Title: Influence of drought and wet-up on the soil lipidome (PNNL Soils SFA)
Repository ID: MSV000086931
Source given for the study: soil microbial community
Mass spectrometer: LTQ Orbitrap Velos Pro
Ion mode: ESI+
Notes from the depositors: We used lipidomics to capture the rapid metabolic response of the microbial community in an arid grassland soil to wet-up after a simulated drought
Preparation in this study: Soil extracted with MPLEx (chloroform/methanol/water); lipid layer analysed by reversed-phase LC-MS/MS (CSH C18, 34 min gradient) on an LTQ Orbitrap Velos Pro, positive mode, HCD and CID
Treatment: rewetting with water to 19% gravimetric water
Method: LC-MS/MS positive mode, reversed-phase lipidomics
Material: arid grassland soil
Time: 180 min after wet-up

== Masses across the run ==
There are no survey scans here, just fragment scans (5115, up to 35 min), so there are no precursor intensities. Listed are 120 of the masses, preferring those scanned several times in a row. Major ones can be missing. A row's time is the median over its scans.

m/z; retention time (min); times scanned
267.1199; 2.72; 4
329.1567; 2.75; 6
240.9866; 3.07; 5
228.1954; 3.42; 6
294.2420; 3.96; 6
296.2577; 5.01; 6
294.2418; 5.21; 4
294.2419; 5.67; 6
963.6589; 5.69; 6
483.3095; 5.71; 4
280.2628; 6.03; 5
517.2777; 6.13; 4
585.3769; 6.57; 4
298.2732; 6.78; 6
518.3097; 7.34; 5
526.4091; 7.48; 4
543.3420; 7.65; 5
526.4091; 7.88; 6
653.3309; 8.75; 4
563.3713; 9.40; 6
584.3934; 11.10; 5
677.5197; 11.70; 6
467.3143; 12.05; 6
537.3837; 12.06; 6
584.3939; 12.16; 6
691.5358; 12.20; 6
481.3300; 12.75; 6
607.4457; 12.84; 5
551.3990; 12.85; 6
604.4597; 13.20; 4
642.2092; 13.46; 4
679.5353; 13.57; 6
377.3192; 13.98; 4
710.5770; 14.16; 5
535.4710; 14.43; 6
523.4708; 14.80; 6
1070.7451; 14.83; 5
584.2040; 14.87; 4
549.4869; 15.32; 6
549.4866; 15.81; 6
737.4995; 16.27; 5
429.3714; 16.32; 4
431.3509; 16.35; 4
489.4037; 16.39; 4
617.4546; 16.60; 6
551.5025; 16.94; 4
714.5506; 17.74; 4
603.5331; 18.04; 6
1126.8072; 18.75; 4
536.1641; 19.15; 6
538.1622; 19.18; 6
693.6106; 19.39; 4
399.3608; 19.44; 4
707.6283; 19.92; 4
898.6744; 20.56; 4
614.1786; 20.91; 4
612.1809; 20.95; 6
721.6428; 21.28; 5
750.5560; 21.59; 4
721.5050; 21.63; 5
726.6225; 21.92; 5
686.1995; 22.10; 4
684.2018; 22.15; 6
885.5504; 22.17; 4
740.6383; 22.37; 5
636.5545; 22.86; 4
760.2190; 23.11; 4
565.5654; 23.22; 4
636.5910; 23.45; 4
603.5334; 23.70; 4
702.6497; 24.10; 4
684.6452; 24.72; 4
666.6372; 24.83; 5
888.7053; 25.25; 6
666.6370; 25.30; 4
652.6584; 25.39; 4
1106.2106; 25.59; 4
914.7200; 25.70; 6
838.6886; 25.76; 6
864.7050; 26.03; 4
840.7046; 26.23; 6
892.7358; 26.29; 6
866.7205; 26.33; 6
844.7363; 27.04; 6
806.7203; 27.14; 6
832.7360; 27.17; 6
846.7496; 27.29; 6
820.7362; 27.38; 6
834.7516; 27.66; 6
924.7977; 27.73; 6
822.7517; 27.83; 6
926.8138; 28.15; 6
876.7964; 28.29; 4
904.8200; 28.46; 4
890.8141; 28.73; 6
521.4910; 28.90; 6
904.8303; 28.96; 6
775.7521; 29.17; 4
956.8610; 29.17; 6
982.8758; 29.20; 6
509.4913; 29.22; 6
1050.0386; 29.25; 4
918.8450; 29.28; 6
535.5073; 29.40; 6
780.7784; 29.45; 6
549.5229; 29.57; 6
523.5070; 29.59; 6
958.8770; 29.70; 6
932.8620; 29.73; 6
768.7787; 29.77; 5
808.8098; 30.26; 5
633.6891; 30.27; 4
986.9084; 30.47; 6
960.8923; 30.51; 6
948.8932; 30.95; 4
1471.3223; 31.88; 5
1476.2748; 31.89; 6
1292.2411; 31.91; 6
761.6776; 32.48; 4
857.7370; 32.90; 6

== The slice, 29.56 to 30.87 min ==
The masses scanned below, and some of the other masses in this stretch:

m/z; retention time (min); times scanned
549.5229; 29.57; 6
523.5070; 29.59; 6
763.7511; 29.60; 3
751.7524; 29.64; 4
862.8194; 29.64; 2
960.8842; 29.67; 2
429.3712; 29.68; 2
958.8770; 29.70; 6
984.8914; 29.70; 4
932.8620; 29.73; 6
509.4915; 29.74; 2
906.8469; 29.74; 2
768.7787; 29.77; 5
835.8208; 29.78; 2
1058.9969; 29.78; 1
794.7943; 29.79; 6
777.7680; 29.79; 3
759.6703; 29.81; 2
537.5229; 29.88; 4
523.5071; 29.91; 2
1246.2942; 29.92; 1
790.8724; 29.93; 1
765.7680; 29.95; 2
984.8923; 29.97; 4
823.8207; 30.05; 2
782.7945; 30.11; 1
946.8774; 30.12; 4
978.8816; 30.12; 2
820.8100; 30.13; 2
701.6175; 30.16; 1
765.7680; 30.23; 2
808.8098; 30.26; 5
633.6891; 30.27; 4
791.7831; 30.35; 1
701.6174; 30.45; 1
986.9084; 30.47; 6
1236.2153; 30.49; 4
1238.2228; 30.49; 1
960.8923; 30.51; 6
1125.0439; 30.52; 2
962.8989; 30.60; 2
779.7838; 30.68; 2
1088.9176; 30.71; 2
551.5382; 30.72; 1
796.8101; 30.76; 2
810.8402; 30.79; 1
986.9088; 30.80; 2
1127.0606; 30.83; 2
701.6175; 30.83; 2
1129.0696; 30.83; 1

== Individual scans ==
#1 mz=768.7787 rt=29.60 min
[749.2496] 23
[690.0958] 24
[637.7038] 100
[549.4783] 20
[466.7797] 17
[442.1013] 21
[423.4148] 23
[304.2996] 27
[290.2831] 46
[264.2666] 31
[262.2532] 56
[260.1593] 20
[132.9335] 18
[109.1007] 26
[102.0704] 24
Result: Ion formula probably C49H102NO4+. This ion alone may not settle the call.

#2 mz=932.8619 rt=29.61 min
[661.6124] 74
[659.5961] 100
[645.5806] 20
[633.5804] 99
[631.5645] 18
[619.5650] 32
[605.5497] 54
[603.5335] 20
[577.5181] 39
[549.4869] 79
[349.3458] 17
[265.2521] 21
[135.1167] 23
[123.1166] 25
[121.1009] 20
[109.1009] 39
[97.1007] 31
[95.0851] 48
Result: [M+NH4]+ of TG 56:2, C59H110O6 (rule-based lipid annotation).
Assigned peaks: 95.0851 C7H11+; 97.1007 C7H13+; 109.1009 C8H13+; 121.1009 C9H13+; 123.1166 C9H15+; 135.1167 C10H15+; 265.2521 C18H33O+; 349.3458 C24H45O+; 549.4869 C35H65O4+; 577.5181 C37H69O4+; 603.5335 C39H71O4+; 605.5497 C39H73O4+; 619.5650 C40H75O4+; 631.5645 C41H75O4+; 633.5804 C41H77O4+; 645.5806 C42H77O4+; 659.5961 C43H79O4+; 661.6124 C43H81O4+

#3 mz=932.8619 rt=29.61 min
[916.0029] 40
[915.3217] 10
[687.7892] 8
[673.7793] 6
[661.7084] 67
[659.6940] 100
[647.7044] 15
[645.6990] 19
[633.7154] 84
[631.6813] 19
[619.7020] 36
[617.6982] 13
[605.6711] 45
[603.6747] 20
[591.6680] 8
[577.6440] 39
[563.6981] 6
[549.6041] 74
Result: Ion formula probably C59H114NO6+.

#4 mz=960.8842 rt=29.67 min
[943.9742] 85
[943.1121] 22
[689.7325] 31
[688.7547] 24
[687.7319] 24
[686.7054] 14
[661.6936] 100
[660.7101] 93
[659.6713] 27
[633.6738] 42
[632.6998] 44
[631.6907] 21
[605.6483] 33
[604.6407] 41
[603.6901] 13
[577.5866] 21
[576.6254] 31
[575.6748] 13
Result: Ion formula probably C61H116NO6+. What was isolated is the M+2 isotope of that ion.

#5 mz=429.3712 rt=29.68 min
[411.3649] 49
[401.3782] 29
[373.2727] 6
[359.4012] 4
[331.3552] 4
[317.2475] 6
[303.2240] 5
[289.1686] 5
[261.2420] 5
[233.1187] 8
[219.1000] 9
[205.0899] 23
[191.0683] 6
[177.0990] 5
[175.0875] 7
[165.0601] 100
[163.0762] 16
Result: Ion formula probably C29H49O2+. Some main peaks are unassigned, so the spectrum may be mixed.

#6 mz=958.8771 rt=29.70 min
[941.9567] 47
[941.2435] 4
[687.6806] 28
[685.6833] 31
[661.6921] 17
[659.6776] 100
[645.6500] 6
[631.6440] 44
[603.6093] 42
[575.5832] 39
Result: Ion formula probably C61H116NO6+. A better scan would help confirm this.

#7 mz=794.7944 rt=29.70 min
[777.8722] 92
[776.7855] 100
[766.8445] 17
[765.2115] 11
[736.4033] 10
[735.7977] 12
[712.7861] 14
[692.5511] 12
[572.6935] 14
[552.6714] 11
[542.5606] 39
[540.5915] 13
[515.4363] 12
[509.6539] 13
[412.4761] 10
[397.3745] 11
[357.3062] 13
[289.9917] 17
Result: Tentatively the lipid Cer 51:0;O3 (C51H103NO4, [M+H]+).

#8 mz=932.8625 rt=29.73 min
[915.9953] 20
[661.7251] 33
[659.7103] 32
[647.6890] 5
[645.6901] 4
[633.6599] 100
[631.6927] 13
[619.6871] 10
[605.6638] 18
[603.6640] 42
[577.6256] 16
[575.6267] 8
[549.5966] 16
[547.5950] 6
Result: Ion formula probably C59H114NO6+.

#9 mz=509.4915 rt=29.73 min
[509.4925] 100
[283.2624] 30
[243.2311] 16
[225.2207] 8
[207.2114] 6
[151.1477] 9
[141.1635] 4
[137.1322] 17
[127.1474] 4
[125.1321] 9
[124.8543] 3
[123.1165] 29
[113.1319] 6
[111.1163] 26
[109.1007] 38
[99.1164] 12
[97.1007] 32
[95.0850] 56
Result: Ion formula probably C33H65O3+.
Assigned peaks: 95.0850 C7H11+; 97.1007 C7H13+; 99.1164 C7H15+; 109.1007 C8H13+; 111.1163 C8H15+; 113.1319 C8H17+; 123.1165 C9H15+; 125.1321 C9H17+; 127.1474 C9H19+; 137.1322 C10H17+; 141.1635 C10H21+; 151.1477 C11H19+; 225.2207 C15H29O+; 243.2311 C15H31O2+; 283.2624 C18H35O2+; 509.4925 C33H65O3+ precursor

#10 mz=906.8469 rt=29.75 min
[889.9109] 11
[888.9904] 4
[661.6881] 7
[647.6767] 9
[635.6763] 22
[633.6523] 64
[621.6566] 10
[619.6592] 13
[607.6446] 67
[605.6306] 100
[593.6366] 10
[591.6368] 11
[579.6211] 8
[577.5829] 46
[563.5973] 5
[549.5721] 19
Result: Ion formula probably C57H112NO6+. A better scan would help confirm this.

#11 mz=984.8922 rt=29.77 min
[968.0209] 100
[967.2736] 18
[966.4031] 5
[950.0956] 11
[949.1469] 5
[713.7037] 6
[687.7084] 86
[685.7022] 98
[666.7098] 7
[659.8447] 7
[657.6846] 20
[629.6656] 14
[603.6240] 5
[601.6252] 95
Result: Ion formula probably C63H118NO6+.

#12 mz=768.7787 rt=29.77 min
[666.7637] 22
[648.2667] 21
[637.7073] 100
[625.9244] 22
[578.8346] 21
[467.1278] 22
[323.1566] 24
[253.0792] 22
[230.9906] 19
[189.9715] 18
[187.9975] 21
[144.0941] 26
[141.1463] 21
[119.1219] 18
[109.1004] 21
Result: Ion formula probably C49H102NO4+. This ion alone may not settle the call.

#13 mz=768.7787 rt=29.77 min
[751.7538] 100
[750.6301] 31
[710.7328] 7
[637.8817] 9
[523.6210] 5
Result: Ion formula probably C49H102NO4+.
Assigned peaks: 751.7538 C49H99O4+ (NH3 lost)

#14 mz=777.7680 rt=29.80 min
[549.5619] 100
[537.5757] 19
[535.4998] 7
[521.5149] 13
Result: Ion formula probably C51H101O4+. A better scan would help confirm this.

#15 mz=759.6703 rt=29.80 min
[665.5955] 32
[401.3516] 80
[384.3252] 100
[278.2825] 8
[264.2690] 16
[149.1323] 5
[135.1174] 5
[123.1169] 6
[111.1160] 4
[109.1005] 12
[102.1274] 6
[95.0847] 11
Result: Fragments with one fitting formula: 149.1323 C11H17+, 123.1169 C9H15+, 109.1005 C8H13+, 102.1274 C6H16N+, 95.0847 C7H11+. Formula candidates: C44H92N2O5P+ 0.09; C51H87N2O2+ 0.08. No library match.

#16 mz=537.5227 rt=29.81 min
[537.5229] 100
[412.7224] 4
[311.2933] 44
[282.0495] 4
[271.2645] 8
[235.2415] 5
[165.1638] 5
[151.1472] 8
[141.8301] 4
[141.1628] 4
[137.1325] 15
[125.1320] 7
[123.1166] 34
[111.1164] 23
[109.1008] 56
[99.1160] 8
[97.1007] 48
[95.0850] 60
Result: Formula candidates: C35H69O3+ 0.86. The first would be C35H68O3 as [M+H]+. Assuming C35H69O3+: assigned product ions: 311.2933 C20H39O2+, 235.2415 C17H31+, 165.1638 C12H21+, 151.1472 C11H19+, 141.1628 C10H21+, 137.1325 C10H17+, 125.1320 C9H17+, 123.1166 C9H15+, 111.1164 C8H15+, 109.1008 C8H13+, 99.1160 C7H15+, 97.1007 C7H13+, 95.0850 C7H11+. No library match.

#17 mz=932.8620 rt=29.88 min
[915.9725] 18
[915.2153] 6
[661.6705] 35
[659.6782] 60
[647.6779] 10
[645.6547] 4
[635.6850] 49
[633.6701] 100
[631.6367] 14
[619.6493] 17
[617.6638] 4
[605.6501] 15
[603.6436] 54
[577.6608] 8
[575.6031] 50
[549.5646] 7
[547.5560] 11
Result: Ion formula probably C59H114NO6+.

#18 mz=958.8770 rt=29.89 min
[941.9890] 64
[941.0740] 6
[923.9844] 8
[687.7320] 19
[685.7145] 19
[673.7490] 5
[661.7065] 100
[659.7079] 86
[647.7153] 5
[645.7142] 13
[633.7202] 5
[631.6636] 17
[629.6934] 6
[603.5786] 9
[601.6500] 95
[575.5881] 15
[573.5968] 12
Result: Ion formula probably C61H116NO6+.
Assigned peaks: 573.5968 C40H77O+; 629.6934 C45H89+

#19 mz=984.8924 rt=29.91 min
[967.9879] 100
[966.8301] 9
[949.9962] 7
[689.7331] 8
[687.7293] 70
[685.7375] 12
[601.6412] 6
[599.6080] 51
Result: Ion formula C63H118NO6+; adduct and structure open. A better scan would help confirm this.

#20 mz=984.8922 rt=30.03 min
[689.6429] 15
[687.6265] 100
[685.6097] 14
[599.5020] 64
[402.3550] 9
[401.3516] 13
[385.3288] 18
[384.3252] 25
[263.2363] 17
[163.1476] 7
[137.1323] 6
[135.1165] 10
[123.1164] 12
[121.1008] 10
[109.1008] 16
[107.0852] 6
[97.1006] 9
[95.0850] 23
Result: Ion formula C63H118NO6+; adduct and structure open.
Assigned peaks: 95.0850 C7H11+; 97.1006 C7H13+; 107.0852 C8H11+; 109.1008 C8H13+; 121.1008 C9H13+; 123.1164 C9H15+; 135.1165 C10H15+; 137.1323 C10H17+; 163.1476 C12H19+; 263.2363 C18H31O+; 384.3252 C26H42NO+; 385.3288 C23H45O4+; 402.3550 C23H48NO4+; 599.5020 C39H67O4+; 685.6097 C45H81O4+; 687.6265 C45H83O4+; 689.6429 C45H85O4+

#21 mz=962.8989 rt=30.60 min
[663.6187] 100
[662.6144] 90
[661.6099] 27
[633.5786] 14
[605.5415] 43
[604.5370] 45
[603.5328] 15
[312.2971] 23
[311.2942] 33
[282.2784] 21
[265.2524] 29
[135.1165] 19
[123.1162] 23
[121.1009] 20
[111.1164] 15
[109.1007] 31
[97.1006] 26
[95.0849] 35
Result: Ion formula probably C61H118NO6+. What was isolated is the M+2 isotope of that ion.

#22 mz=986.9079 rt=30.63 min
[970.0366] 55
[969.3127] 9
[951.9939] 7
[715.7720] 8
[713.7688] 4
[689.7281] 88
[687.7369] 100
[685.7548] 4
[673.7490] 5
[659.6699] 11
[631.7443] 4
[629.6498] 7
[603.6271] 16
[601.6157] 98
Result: Ion formula C63H120NO6+; adduct and structure open.
Assigned peaks: 659.6699 C45H87O2+; 685.7548 C49H97+; 687.7369 C48H95O+

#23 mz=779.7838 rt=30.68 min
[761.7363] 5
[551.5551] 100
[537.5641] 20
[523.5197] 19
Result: Ion formula probably C51H103O4+. A better scan would help confirm this. Some main peaks are unassigned, so the spectrum may be mixed.

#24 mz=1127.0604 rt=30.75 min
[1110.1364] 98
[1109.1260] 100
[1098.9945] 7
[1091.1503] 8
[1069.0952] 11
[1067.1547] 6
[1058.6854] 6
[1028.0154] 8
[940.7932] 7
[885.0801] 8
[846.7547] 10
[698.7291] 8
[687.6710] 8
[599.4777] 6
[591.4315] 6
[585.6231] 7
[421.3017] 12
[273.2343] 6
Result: Ion formula probably C73H140NO6+. A better scan would help confirm this.

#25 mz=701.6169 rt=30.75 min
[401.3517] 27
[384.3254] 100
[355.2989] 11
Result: [M+H]+ of C44H80N2O4; a weak lead is CCCCCCC(O)CCCCCCCCCCC(=O)NCc1cccc(CNC(=O)CCCCCCCCCCC(O)CCCCCC)c1 or something close to it. Class: Fatty Acyls.
Assigned peaks: 355.2989 C25H39O+; 384.3254 C26H42NO+; 401.3517 C26H45N2O+

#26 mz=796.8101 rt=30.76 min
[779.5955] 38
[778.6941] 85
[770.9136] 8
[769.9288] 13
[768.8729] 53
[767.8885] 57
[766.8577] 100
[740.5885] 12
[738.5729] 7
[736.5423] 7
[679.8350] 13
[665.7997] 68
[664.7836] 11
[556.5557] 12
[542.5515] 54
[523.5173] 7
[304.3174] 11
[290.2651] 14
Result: Ion formula probably C51H106NO4+. This ion alone may not settle the call.

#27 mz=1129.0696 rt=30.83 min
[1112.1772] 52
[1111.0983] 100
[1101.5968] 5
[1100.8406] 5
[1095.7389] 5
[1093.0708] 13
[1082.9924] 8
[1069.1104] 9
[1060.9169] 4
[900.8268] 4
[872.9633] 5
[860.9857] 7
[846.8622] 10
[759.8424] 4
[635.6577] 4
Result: Ion formula probably C73H140NO6+. What was isolated is the M+2 isotope of that ion.

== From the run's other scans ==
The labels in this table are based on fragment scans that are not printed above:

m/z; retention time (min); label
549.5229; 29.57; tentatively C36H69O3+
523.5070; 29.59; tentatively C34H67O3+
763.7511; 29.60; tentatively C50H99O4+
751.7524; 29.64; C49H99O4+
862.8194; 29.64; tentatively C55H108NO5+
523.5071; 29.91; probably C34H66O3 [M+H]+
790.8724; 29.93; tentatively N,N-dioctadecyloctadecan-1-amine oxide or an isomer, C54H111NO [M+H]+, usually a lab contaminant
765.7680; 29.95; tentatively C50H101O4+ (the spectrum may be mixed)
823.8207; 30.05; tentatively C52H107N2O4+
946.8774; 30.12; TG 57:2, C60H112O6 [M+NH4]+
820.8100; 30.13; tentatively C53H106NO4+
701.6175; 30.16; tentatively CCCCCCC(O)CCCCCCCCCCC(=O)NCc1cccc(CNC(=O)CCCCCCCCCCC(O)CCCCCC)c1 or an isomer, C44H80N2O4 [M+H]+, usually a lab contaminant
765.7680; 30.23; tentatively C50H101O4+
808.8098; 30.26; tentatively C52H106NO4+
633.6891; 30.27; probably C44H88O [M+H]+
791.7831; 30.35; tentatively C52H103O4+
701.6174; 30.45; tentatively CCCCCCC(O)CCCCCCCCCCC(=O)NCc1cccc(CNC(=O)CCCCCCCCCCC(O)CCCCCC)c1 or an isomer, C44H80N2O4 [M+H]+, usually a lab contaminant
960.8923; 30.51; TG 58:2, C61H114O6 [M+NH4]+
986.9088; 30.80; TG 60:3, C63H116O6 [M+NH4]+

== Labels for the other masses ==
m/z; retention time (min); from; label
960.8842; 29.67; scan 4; perhaps an isotope peak of C61H116NO6+
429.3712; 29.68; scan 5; tentatively C29H49O2+ (the spectrum may be mixed)
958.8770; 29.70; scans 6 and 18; tentatively C61H116NO6+
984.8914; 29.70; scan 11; tentatively C63H118NO6+
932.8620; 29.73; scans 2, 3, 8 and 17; TG 56:2, C59H110O6 [M+NH4]+
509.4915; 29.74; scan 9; tentatively C33H65O3+
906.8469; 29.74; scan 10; tentatively C57H112NO6+
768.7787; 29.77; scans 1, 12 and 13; tentatively C49H102NO4+
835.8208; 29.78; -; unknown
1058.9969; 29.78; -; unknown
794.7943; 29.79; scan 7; tentatively Cer 51:0;O3, C51H103NO4 [M+H]+
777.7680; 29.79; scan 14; tentatively C51H101O4+
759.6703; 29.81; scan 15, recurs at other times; unknown (perhaps background, or a peak's tail)
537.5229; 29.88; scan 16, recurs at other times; unknown (perhaps background, or a peak's tail)
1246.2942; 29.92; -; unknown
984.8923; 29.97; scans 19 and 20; probably C63H118NO6+
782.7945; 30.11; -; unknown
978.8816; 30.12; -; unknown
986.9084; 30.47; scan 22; C63H120NO6+
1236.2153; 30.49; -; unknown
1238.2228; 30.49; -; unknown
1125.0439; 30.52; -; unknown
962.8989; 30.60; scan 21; perhaps an isotope peak of C61H118NO6+
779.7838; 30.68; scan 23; tentatively C51H103O4+ (the spectrum may be mixed)
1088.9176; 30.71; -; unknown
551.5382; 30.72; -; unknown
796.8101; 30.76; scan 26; tentatively C51H106NO4+
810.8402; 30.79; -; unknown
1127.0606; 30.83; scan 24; tentatively C73H140NO6+
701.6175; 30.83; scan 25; tentatively CCCCCCC(O)CCCCCCCCCCC(=O)NCc1cccc(CNC(=O)CCCCCCCCCCC(O)CCCCCC)c1 or an isomer, C44H80N2O4 [M+H]+, usually a lab contaminant
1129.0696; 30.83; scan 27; perhaps an isotope peak of C73H140NO6+